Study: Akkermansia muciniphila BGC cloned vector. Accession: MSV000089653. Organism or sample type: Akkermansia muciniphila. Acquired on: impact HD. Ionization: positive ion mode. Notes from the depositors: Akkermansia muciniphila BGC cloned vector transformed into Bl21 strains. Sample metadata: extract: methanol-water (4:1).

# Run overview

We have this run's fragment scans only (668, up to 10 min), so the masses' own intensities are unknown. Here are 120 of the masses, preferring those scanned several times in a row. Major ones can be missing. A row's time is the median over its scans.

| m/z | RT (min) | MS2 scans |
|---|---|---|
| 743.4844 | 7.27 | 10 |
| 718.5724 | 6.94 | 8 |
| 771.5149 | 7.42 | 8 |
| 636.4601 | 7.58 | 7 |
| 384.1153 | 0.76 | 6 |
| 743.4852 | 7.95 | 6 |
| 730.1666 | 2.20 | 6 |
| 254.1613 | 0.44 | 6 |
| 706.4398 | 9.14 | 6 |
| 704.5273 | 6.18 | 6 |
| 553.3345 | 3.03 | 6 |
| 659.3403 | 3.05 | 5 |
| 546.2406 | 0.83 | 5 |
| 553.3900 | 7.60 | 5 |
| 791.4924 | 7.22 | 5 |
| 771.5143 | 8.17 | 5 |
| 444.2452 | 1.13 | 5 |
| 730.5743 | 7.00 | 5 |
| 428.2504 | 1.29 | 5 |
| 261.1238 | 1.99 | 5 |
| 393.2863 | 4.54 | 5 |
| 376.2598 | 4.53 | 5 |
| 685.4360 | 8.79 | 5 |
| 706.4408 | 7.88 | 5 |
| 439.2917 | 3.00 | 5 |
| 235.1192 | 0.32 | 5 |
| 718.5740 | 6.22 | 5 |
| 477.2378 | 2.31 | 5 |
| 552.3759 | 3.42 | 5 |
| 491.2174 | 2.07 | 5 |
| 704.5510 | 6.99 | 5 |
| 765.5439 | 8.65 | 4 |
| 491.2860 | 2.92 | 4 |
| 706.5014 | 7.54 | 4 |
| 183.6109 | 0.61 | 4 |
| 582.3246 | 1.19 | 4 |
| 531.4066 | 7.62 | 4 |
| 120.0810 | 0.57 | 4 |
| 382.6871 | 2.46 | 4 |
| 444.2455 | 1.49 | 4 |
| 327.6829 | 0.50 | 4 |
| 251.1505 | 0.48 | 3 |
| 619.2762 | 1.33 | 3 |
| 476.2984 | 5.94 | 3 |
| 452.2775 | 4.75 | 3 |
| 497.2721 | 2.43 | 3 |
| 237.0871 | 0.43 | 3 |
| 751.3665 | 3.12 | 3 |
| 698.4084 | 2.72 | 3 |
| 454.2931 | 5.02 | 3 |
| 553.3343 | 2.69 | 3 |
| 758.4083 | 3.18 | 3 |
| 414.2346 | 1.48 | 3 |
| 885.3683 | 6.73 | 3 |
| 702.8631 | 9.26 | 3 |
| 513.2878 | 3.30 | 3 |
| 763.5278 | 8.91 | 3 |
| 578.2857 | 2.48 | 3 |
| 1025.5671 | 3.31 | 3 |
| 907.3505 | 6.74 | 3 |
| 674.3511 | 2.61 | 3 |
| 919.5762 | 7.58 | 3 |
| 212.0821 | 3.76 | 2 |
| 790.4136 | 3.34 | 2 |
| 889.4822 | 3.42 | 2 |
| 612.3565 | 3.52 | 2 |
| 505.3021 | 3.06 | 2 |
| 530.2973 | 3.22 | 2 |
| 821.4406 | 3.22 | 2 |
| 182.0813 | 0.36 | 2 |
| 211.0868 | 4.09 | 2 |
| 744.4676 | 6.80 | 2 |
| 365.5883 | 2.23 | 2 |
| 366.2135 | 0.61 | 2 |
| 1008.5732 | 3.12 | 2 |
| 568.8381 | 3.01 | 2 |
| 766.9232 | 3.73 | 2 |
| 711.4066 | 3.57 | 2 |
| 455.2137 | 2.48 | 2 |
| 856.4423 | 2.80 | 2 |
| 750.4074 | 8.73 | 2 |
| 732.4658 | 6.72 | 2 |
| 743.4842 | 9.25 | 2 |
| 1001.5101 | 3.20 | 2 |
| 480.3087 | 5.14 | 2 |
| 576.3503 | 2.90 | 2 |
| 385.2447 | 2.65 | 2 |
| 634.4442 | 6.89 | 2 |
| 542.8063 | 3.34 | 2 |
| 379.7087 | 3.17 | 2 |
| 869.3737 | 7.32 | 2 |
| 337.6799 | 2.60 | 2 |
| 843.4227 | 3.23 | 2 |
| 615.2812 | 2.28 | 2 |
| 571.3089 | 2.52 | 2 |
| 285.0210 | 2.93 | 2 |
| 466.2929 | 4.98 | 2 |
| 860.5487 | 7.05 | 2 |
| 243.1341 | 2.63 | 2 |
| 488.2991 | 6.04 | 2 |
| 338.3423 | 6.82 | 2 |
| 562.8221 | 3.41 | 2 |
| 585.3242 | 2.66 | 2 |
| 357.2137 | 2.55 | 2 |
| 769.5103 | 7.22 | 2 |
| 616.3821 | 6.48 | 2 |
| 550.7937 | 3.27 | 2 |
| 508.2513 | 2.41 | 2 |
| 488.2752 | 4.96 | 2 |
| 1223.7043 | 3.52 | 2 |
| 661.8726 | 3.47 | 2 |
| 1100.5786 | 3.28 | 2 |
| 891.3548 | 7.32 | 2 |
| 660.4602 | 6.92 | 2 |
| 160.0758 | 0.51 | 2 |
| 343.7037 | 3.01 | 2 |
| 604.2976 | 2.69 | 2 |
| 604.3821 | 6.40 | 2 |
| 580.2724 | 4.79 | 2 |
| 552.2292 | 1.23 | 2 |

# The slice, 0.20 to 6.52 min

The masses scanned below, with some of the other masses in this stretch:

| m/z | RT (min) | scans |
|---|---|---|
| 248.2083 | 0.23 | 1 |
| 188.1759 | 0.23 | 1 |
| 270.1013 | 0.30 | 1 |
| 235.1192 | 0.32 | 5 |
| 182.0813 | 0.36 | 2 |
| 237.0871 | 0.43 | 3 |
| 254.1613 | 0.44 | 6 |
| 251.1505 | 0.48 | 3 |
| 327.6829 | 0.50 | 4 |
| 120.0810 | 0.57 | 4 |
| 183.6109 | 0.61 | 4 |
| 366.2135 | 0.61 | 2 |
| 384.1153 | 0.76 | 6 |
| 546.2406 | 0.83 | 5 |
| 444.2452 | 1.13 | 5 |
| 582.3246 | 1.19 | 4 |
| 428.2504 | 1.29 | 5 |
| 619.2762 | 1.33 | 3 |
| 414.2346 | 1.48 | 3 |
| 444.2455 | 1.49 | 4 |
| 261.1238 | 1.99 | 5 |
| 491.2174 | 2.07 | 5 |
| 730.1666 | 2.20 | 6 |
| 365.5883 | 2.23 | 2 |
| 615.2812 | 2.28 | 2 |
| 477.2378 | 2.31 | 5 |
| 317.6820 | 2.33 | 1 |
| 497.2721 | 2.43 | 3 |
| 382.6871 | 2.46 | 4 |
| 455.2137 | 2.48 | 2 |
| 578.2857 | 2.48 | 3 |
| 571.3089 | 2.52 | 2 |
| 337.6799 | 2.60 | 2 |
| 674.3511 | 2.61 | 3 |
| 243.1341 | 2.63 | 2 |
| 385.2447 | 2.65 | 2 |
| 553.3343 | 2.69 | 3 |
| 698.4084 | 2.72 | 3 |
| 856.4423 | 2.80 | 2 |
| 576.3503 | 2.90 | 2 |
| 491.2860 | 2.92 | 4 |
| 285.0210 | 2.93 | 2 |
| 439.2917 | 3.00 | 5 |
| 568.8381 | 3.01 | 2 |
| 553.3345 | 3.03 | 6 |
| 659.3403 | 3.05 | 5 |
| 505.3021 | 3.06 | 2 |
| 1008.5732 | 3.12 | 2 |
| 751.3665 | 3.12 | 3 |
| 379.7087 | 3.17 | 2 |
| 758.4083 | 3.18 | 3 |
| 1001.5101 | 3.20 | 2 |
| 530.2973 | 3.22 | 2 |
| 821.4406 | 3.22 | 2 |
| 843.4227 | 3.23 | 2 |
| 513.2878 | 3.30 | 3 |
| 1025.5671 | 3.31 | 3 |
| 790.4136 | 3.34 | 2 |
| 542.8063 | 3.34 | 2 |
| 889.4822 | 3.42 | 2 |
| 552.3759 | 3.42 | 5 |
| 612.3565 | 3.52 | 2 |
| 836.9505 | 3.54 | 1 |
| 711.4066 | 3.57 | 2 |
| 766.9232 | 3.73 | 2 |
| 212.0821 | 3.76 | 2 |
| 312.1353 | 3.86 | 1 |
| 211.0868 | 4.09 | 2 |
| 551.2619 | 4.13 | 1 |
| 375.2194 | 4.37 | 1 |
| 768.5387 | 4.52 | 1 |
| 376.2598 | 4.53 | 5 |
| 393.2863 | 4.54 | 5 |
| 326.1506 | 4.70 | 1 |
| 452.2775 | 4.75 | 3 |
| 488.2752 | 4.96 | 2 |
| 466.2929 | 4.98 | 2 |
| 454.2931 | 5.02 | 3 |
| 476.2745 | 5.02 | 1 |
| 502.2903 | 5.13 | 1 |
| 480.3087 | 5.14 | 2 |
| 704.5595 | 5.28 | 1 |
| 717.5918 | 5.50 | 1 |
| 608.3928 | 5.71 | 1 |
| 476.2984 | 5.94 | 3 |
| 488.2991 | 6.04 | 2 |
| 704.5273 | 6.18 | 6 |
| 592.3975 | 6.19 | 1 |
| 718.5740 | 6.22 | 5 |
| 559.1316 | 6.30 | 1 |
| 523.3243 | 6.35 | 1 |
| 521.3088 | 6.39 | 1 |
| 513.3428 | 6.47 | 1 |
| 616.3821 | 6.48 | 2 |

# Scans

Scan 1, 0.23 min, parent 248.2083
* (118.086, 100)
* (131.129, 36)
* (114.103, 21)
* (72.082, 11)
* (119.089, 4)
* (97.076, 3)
Tentative formulas, best first: C10H26N5O2+, score 0.58. Top candidate: [M+H]+ of C10H25N5O2. By mass alone: 131.129 C5H15N4+, 114.103 C5H12N3+.

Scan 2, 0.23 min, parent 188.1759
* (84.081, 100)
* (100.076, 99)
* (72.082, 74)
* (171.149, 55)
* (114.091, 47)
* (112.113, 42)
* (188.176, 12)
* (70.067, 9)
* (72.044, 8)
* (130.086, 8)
[M+H]+ of C9H21N3O, probably N1-Acetylspermidine, CC(=O)NCCCNCCCCN. Class: Carboximidic acids and derivatives.
Ranked candidates for C9H21N3O [M+H]+: N1-Acetylspermidine, CC(=O)NCCCNCCCCN, p=0.88; not listed, p=0.12

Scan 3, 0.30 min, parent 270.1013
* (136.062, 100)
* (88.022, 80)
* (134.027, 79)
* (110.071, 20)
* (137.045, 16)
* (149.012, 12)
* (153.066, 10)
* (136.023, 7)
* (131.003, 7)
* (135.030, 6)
By mass alone: 153.066 C7H9N2O2+, 136.062 C5H6N5+, 110.071 C5H8N3+. Possible markers: 136.062 (protonated adenine), 110.071 (histidine immonium).

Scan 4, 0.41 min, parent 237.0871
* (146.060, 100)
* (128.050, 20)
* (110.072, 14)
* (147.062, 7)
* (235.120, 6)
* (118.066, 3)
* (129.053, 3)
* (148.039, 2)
C11H13N2O4+; most likely C11H12N2O4 as [M+H]+. No structure assigned. This scan alone may not settle the call.
Ranked candidates for C11H12N2O4 [M+H]+: 3-(3-hydroxy-2-oxo-2,3-dihydro-1H-indol-3-yl)-alanine, NC(CC1(O)C(=O)Nc2ccccc21)C(=O)O, p=0.32; O=C(O)C1CC2c3ccccc3N(O)C2(O)N1, p=0.08; O=C(O)C1CC2(O)c3cccc(O)c3NC2N1, p=0.05; 2-amino-3-[(3S)-3-hydroperoxyindol-3-yl]propanoic acid, NC(CC1(OO)C=Nc2ccccc21)C(=O)O, p=0.04; 2-amino-3-(1-hydroxy-2-oxo-3H-indol-3-yl)propanoic acid, NC(CC1C(=O)N(O)c2ccccc21)C(=O)O, p=0.04; not listed, p=0.47

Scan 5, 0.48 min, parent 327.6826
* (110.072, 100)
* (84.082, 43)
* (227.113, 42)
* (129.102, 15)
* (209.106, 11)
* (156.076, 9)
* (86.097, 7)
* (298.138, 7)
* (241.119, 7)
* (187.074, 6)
By mass alone: 110.072 C5H8N3+, 86.097 C5H12N+. Possible markers: 110.072 (histidine immonium).

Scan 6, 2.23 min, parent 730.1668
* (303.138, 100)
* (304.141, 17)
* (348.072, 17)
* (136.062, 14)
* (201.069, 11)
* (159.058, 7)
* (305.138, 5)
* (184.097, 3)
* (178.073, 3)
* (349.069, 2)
[M+H]+ of C23H37N7O14P2S, probably 3'-dephospho-acetyl-coenzyme A, CC(=O)SCCNC(=O)CCNC(=O)C(O)C(C)(C)COP(=O)(O)OP(=O)(O)OCC1OC(n2cnc3c(N)ncnc32)C(O)C1O. Class: Fatty Acyls.
Ranked candidates for C23H37N7O14P2S [M+H]+: 3'-dephospho-acetyl-coenzyme A, CC(=O)SCCNC(=O)CCNC(=O)C(O)C(C)(C)COP(=O)(O)OP(=O)(O)OCC1OC(n2cnc3c(N)ncnc32)C(O)C1O, p=0.72; not listed, p=0.28

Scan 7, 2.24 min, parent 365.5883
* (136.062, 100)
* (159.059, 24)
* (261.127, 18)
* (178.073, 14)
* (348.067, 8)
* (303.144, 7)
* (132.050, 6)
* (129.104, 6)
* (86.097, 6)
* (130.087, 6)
By mass alone: 136.062 C5H6N5+, 86.097 C5H12N+. Possible markers: 136.062 (protonated adenine).

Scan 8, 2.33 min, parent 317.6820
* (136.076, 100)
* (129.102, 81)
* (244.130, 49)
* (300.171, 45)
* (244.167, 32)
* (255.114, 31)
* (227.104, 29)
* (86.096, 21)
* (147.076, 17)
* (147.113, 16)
By mass alone: 86.096 C5H12N+. Possible markers: 86.096 (leucine or isoleucine immonium).

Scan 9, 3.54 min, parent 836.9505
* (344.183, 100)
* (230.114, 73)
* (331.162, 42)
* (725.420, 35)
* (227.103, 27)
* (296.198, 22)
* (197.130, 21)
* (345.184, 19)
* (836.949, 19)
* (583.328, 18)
Unknown.

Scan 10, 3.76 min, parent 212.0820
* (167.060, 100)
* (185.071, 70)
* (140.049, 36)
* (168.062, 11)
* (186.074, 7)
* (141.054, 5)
C12H10N3O+; most likely C12H9N3O as [M+H]+. No structure assigned.
Ranked candidates for C12H9N3O [M+H]+: 9H-Pyrido[3,4-b]indole-1-carboxamide, NC(=O)c1nccc2c1[nH]c1ccccc12, p=0.32; 9H-pyrido[3,4-b]indole-3-carboxamide, NC(=O)c1cc2c(cn1)[nH]c1ccccc12, p=0.11; 1H-indeno[1,2-b]pyrazine-2-carboxamide, NC(=O)c1cnc2c3ccccc3cc-2[nH]1, p=0.05; not listed, p=0.52

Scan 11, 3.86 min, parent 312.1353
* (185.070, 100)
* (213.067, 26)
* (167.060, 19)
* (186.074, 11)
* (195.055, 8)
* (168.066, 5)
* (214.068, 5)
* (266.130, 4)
[M+H]+ of C17H17N3O3, probably CC(C)C(NC(=O)c1cc2c(cn1)[nH]c1ccccc12)C(=O)O.
Ranked candidates for C17H17N3O3 [M+H]+: CC(C)C(NC(=O)c1cc2c(cn1)[nH]c1ccccc12)C(=O)O, p=0.72; not listed, p=0.28

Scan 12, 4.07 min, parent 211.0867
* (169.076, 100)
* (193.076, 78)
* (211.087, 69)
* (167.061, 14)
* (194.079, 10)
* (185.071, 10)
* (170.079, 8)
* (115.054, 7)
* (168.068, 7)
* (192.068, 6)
[M+H]+ of 1-acetyl beta carboline (C13H10N2O); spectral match. CC(=O)c1nccc2c1[nH]c1ccccc12. Belongs to Alkaloids and derivatives > Harmala alkaloids.

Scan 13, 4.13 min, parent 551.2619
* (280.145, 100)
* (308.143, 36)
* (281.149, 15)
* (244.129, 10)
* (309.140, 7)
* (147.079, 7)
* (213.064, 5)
C28H35N6O6+; most likely C28H34N6O6 as [M+H]+. No structure assigned. Class: Carboxylic acids and derivatives.

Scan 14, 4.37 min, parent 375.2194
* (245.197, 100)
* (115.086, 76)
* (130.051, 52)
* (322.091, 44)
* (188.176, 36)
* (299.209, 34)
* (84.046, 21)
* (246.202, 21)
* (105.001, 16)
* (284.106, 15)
By mass alone: 115.086 C5H11N2O+.

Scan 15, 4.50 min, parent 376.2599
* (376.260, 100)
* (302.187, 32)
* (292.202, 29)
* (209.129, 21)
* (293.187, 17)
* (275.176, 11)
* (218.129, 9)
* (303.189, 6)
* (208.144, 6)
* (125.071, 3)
Composition C21H34N3O3+; not identified further. Class: Benzene and substituted derivatives.

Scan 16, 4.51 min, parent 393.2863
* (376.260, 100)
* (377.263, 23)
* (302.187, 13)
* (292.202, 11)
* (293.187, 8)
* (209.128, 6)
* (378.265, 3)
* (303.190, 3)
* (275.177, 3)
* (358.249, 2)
[M+NH4]+ of C21H33N3O3; best candidate, uncertain: CC(C)(C)C(=O)Nc1cc(NC(=O)C(C)(C)C)cc(NC(=O)C(C)(C)C)c1. Class: Benzene and substituted derivatives.
Ranked candidates for C21H33N3O3 [M+NH4]+: CC(C)(C)C(=O)Nc1cc(NC(=O)C(C)(C)C)cc(NC(=O)C(C)(C)C)c1, p=0.67; N-[3,5-bis(2-methylbutanoylamino)phenyl]-2-methylbutanamide, CCC(C)C(=O)Nc1cc(NC(=O)C(C)CC)cc(NC(=O)C(C)CC)c1, p=0.05; not listed, p=0.28

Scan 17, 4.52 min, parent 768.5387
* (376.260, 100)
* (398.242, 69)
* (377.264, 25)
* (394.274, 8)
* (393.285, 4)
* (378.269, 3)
Elutes with scan 16, and the two masses fit one molecule, C21H33N3O3, as [M+NH4]+ there and [2M+NH4]+ here. [2M+NH4]+ of C21H33N3O3; best candidate, uncertain: CC(C)(C)C(=O)Nc1cc(NC(=O)C(C)(C)C)cc(NC(=O)C(C)(C)C)c1. Class: Benzene and substituted derivatives. Another ion of the same compound would help confirm this.

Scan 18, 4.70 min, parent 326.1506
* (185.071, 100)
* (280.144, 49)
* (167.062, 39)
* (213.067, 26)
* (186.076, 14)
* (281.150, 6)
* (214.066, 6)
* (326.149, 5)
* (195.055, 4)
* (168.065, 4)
C18H20N3O3+; most likely C18H19N3O3 as [M+H]+. No structure assigned.
Ranked candidates for C18H19N3O3 [M+H]+: CCC(C)C(NC(=O)c1cc2c(cn1)[nH]c1ccccc12)C(=O)O, p=0.12; CCC(C)C(NC(=O)c1nccc2c1[nH]c1ccccc12)C(=O)O (in silico), p=0.09; CC(C)CC(NC(=O)c1cc2c(cn1)[nH]c1ccccc12)C(=O)O, p=0.05; not listed, p=0.74

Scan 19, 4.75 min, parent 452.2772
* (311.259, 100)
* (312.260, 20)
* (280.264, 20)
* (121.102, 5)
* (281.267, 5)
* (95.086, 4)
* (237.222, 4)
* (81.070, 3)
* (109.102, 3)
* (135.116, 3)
Level 3: LPE 16:1 | C21H42NO7P | [M+H]+.

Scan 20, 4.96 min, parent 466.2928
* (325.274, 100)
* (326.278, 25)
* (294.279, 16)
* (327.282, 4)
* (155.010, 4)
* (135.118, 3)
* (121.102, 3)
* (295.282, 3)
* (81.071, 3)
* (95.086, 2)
lysophosphatidylethanolamine; LPE 17:1; C22H44NO7P; [M+H]+.

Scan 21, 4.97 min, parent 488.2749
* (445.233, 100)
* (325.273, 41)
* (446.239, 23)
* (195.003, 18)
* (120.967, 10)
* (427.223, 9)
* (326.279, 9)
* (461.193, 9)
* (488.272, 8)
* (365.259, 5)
Elutes with scan 20, and the two masses fit one molecule, C22H44NO7P, as [M+H]+ there and [M+Na]+ here. So this ion is probably C22H44NNaO7P+.

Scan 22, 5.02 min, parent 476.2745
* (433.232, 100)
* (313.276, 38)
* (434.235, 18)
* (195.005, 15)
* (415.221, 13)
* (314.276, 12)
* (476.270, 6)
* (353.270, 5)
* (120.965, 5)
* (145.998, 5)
LPE 16:0, C21H44NO7P, [M+Na]+ (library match). (lysophosphatidylethanolamine)

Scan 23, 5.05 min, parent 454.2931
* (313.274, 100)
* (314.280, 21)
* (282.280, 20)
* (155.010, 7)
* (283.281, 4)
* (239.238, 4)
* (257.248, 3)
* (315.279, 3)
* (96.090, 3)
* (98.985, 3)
Elutes with scan 22, and together they fit one molecule, C21H44NO7P, as [M+Na]+ there and [M+H]+ here. LPE 16:0, C21H44NO7P, [M+H]+; lysophosphatidylethanolamine by its class-specific fragments. The spectrum gives chain length, not branching or attachment site.

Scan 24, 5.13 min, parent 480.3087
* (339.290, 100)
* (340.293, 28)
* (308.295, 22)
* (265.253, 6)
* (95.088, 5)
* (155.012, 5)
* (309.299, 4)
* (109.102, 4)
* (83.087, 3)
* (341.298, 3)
LPE 18:1, C23H46NO7P, [M+H]+; lysophosphatidylethanolamine by its class-specific fragments. The chain is known only by its carbons and double bonds.

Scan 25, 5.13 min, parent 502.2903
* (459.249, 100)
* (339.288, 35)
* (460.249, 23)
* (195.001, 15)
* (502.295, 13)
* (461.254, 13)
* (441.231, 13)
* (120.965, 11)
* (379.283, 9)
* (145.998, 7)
Elutes with scan 24, and together they fit one molecule, C23H46NO7P, as [M+H]+ there and [M+Na]+ here. [M+Na]+ of LPE 18:1, C23H46NO7P; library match, given at the level the spectrum supports. The chain is known only by its carbons and double bonds. Belongs to lysophosphatidylethanolamine.

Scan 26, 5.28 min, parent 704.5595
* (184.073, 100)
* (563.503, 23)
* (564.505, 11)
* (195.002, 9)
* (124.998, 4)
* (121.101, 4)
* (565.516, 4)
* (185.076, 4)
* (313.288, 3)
ether phosphatidylcholine; PC O-31:1; C39H78NO7P; [M+H]+.

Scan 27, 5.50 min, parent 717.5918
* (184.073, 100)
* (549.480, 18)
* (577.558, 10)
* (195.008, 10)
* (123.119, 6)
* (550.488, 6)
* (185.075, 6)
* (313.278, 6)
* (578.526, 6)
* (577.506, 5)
Fragments are those of a sphingomyelin. Mass fits SM 35:1;O2, C40H81N2O6P, as [M+H]+. Sum composition; the individual chains are not resolved.

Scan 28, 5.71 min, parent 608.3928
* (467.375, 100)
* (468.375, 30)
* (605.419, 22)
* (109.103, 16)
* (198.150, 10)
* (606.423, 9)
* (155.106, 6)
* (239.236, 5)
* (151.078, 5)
Composition C30H59NO9P+; not identified further. Class: Glycerophospholipids.

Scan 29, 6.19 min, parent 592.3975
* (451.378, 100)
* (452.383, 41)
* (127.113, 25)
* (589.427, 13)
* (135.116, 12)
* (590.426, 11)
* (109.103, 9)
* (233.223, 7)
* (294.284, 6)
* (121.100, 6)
Level 3: PE 25:1 | C30H58NO8P | [M+H]+. Sum composition; the individual chains are not resolved.

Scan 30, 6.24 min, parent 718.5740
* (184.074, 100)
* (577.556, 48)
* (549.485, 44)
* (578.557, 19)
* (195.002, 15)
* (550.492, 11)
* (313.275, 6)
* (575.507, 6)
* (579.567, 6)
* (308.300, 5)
Level 4: C40H81NO7P+.

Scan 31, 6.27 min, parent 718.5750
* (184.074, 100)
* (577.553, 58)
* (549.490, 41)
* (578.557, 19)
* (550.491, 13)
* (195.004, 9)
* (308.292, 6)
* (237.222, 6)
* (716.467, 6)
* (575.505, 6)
Formula only (level 4): ion C40H81NO7P+; adduct uncertain.

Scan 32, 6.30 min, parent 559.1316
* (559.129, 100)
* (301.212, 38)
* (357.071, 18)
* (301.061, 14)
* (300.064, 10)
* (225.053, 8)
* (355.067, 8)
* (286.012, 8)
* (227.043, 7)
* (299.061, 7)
No annotation.

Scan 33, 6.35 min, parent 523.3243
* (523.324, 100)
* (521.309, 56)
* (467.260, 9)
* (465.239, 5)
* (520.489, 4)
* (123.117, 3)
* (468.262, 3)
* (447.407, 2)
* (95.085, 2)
Tentative formulas, best first: C27H48NaO8+, score 0.38. By mass alone: 123.117 C9H15+.

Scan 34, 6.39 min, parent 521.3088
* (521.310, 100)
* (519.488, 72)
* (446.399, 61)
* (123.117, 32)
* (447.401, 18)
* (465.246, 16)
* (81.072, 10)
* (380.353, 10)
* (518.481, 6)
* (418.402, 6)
Mass differences fit C4H8 to 465.246. By mass alone: 123.117 C9H15+.

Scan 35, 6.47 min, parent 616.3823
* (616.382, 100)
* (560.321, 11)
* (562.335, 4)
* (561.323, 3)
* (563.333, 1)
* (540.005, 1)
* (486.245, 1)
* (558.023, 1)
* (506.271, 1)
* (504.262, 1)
Tentative formulas, best first: C33H55NNaO8+, score 0.19. Mass differences fit C4H8 to 560.321.

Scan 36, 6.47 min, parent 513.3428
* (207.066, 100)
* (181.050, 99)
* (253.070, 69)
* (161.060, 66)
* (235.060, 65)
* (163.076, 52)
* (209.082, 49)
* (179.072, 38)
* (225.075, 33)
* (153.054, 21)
C28H49O8+; most likely C28H48O8 as [M+H]+. No structure assigned.

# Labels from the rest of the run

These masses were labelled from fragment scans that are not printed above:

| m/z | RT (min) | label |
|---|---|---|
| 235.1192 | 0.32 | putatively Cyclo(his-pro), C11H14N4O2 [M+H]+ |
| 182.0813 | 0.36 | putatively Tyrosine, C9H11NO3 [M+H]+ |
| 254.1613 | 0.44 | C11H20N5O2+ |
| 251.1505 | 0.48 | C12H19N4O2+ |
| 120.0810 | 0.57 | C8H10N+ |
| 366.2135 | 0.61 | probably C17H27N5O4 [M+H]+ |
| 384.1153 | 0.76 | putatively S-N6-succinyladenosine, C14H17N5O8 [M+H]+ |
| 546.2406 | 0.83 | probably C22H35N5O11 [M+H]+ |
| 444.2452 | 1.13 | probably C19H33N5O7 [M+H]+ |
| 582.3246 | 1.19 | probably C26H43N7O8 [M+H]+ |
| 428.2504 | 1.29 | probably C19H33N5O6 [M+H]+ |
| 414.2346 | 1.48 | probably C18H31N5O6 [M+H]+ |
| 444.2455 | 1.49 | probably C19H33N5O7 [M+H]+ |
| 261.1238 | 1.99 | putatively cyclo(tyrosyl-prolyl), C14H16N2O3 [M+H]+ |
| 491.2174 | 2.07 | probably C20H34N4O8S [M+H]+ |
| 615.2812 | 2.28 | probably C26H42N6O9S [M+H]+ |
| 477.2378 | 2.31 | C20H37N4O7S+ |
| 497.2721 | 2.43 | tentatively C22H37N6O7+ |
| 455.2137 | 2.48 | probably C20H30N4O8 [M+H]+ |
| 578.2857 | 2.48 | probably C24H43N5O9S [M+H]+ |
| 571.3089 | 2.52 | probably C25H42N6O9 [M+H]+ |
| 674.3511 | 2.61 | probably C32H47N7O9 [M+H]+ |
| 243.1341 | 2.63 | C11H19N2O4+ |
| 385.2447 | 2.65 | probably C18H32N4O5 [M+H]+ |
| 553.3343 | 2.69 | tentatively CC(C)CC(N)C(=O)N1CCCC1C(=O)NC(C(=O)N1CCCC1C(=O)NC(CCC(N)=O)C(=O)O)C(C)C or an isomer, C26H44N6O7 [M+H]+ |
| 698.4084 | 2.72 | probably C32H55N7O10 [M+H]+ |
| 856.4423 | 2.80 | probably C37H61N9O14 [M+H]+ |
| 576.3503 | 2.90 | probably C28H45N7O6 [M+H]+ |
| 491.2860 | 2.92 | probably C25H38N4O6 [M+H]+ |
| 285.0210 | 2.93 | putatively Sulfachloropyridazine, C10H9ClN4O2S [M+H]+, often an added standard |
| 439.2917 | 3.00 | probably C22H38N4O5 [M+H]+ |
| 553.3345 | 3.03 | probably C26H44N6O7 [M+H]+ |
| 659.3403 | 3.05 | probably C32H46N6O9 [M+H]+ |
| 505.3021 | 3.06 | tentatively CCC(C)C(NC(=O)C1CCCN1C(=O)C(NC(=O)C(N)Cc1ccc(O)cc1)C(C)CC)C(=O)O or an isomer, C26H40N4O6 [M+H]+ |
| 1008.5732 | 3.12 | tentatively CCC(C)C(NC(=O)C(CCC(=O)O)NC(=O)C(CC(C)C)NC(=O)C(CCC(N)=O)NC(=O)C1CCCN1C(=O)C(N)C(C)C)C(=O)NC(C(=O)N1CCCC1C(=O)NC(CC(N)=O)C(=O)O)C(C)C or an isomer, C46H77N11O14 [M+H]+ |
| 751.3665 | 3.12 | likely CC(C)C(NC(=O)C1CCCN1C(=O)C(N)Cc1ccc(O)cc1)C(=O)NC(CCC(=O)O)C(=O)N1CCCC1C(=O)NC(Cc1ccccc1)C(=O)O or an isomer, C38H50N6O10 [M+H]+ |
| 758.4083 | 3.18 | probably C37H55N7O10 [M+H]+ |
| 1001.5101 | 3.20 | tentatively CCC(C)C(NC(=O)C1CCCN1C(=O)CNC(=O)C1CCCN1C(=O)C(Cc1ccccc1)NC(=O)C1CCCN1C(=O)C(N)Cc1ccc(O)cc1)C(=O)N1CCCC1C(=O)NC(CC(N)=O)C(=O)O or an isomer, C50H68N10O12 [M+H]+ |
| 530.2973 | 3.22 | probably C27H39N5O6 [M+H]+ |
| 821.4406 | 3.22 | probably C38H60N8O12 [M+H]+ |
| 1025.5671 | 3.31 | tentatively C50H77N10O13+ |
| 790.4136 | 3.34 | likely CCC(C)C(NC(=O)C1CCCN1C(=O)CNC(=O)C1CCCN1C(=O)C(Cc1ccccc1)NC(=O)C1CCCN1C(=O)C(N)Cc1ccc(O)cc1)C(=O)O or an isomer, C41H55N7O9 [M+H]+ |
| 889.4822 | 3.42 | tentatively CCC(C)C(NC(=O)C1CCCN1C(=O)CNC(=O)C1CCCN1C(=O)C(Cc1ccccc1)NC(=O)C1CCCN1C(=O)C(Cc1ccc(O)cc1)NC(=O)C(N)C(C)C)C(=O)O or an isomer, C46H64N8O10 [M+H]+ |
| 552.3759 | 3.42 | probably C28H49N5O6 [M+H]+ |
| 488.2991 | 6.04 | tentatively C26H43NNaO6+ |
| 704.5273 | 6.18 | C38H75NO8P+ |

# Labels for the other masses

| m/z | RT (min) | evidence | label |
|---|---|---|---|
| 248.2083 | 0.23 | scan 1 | unlabelled |
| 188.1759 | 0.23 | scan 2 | likely N1-Acetylspermidine, C9H21N3O [M+H]+ |
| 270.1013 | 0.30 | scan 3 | unlabelled |
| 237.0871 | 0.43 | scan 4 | probably C11H12N2O4 [M+H]+ |
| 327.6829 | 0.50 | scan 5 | unlabelled |
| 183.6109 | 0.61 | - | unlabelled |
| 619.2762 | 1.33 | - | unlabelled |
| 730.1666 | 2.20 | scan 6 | likely 3'-dephospho-acetyl-coenzyme A, C23H37N7O14P2S [M+H]+ |
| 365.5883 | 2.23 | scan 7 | unlabelled |
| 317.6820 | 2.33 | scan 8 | unlabelled |
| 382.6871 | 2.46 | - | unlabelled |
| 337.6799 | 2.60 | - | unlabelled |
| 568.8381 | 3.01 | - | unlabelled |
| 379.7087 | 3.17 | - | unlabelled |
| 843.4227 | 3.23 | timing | probably [M+Na]+ of the molecule that gives 821.4406 (C38H60N8O12) |
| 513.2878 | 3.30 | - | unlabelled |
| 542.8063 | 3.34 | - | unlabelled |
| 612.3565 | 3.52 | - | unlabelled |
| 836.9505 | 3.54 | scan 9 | unlabelled |
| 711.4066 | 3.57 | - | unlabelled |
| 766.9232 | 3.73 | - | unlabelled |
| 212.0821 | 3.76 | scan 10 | probably C12H9N3O [M+H]+ |
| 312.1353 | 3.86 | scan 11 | likely CC(C)C(NC(=O)c1cc2c(cn1)[nH]c1ccccc12)C(=O)O, C17H17N3O3 [M+H]+ |
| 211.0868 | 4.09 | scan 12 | putatively 1-acetyl beta carboline, C13H10N2O [M+H]+ |
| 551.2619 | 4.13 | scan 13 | probably C28H34N6O6 [M+H]+ |
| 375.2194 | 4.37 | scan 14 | unlabelled |
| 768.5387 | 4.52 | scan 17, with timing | probably [2M+NH4]+ of the molecule that gives 393.2863 (C21H33N3O3), usually a lab contaminant |
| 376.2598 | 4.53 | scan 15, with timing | probably [M+H]+ of the molecule that gives 393.2863 (C21H33N3O3), usually a lab contaminant |
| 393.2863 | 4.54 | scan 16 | tentatively CC(C)(C)C(=O)Nc1cc(NC(=O)C(C)(C)C)cc(NC(=O)C(C)(C)C)c1, C21H33N3O3 [M+NH4]+, usually a lab contaminant |
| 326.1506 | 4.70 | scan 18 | probably C18H19N3O3 [M+H]+ |
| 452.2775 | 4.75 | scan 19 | LPE 16:1, C21H42NO7P [M+H]+ |
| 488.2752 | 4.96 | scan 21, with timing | probably [M+Na]+ of the molecule that gives 466.2929 (LPE 17:1) |
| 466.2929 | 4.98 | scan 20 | LPE 17:1, C22H44NO7P [M+H]+ |
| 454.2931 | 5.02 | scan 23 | LPE 16:0, C21H44NO7P [M+H]+ |
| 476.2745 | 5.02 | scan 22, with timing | probably [M+Na]+ of the molecule that gives 454.2931 (LPE 16:0) |
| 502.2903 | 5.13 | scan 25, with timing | probably [M+Na]+ of the molecule that gives 480.3087 (LPE 18:1) |
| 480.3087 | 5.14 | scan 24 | LPE 18:1, C23H46NO7P [M+H]+ |
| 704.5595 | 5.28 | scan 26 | PC O-31:1, C39H78NO7P [M+H]+ |
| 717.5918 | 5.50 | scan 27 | SM 35:1;O2, C40H81N2O6P [M+H]+ |
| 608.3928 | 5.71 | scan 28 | C30H59NO9P+ |
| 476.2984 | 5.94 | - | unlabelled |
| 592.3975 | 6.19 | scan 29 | PE 25:1, C30H58NO8P [M+H]+ |
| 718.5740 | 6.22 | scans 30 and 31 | C40H81NO7P+ |
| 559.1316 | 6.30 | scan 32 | unlabelled |
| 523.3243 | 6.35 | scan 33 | unlabelled |
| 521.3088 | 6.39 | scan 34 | unlabelled |
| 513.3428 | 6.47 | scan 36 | probably C28H48O8 [M+H]+ |
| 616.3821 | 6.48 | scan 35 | unlabelled |

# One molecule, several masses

- At 3.22 min, 2 masses probably come from one molecule, C38H60N8O12: 821.4406 [M+H]+ and 843.4227 [M+Na]+.
- At 4.54 min, 3 masses probably come from one molecule, tentatively CC(C)(C)C(=O)Nc1cc(NC(=O)C(C)(C)C)cc(NC(=O)C(C)(C)C)c1 (C21H33N3O3), usually a lab contaminant: 393.2863 [M+NH4]+, 376.2598 [M+H]+ and 768.5387 [2M+NH4]+.
- At 4.98 min, 2 masses probably come from one molecule, LPE 17:1 (C22H44NO7P): 466.2929 [M+H]+ and 488.2752 [M+Na]+.
- At 5.02 min, 2 masses probably come from one molecule, LPE 16:0 (C21H44NO7P): 454.2931 [M+H]+ and 476.2745 [M+Na]+.
- At 5.14 min, 2 masses probably come from one molecule, LPE 18:1 (C23H46NO7P): 480.3087 [M+H]+ and 502.2903 [M+Na]+.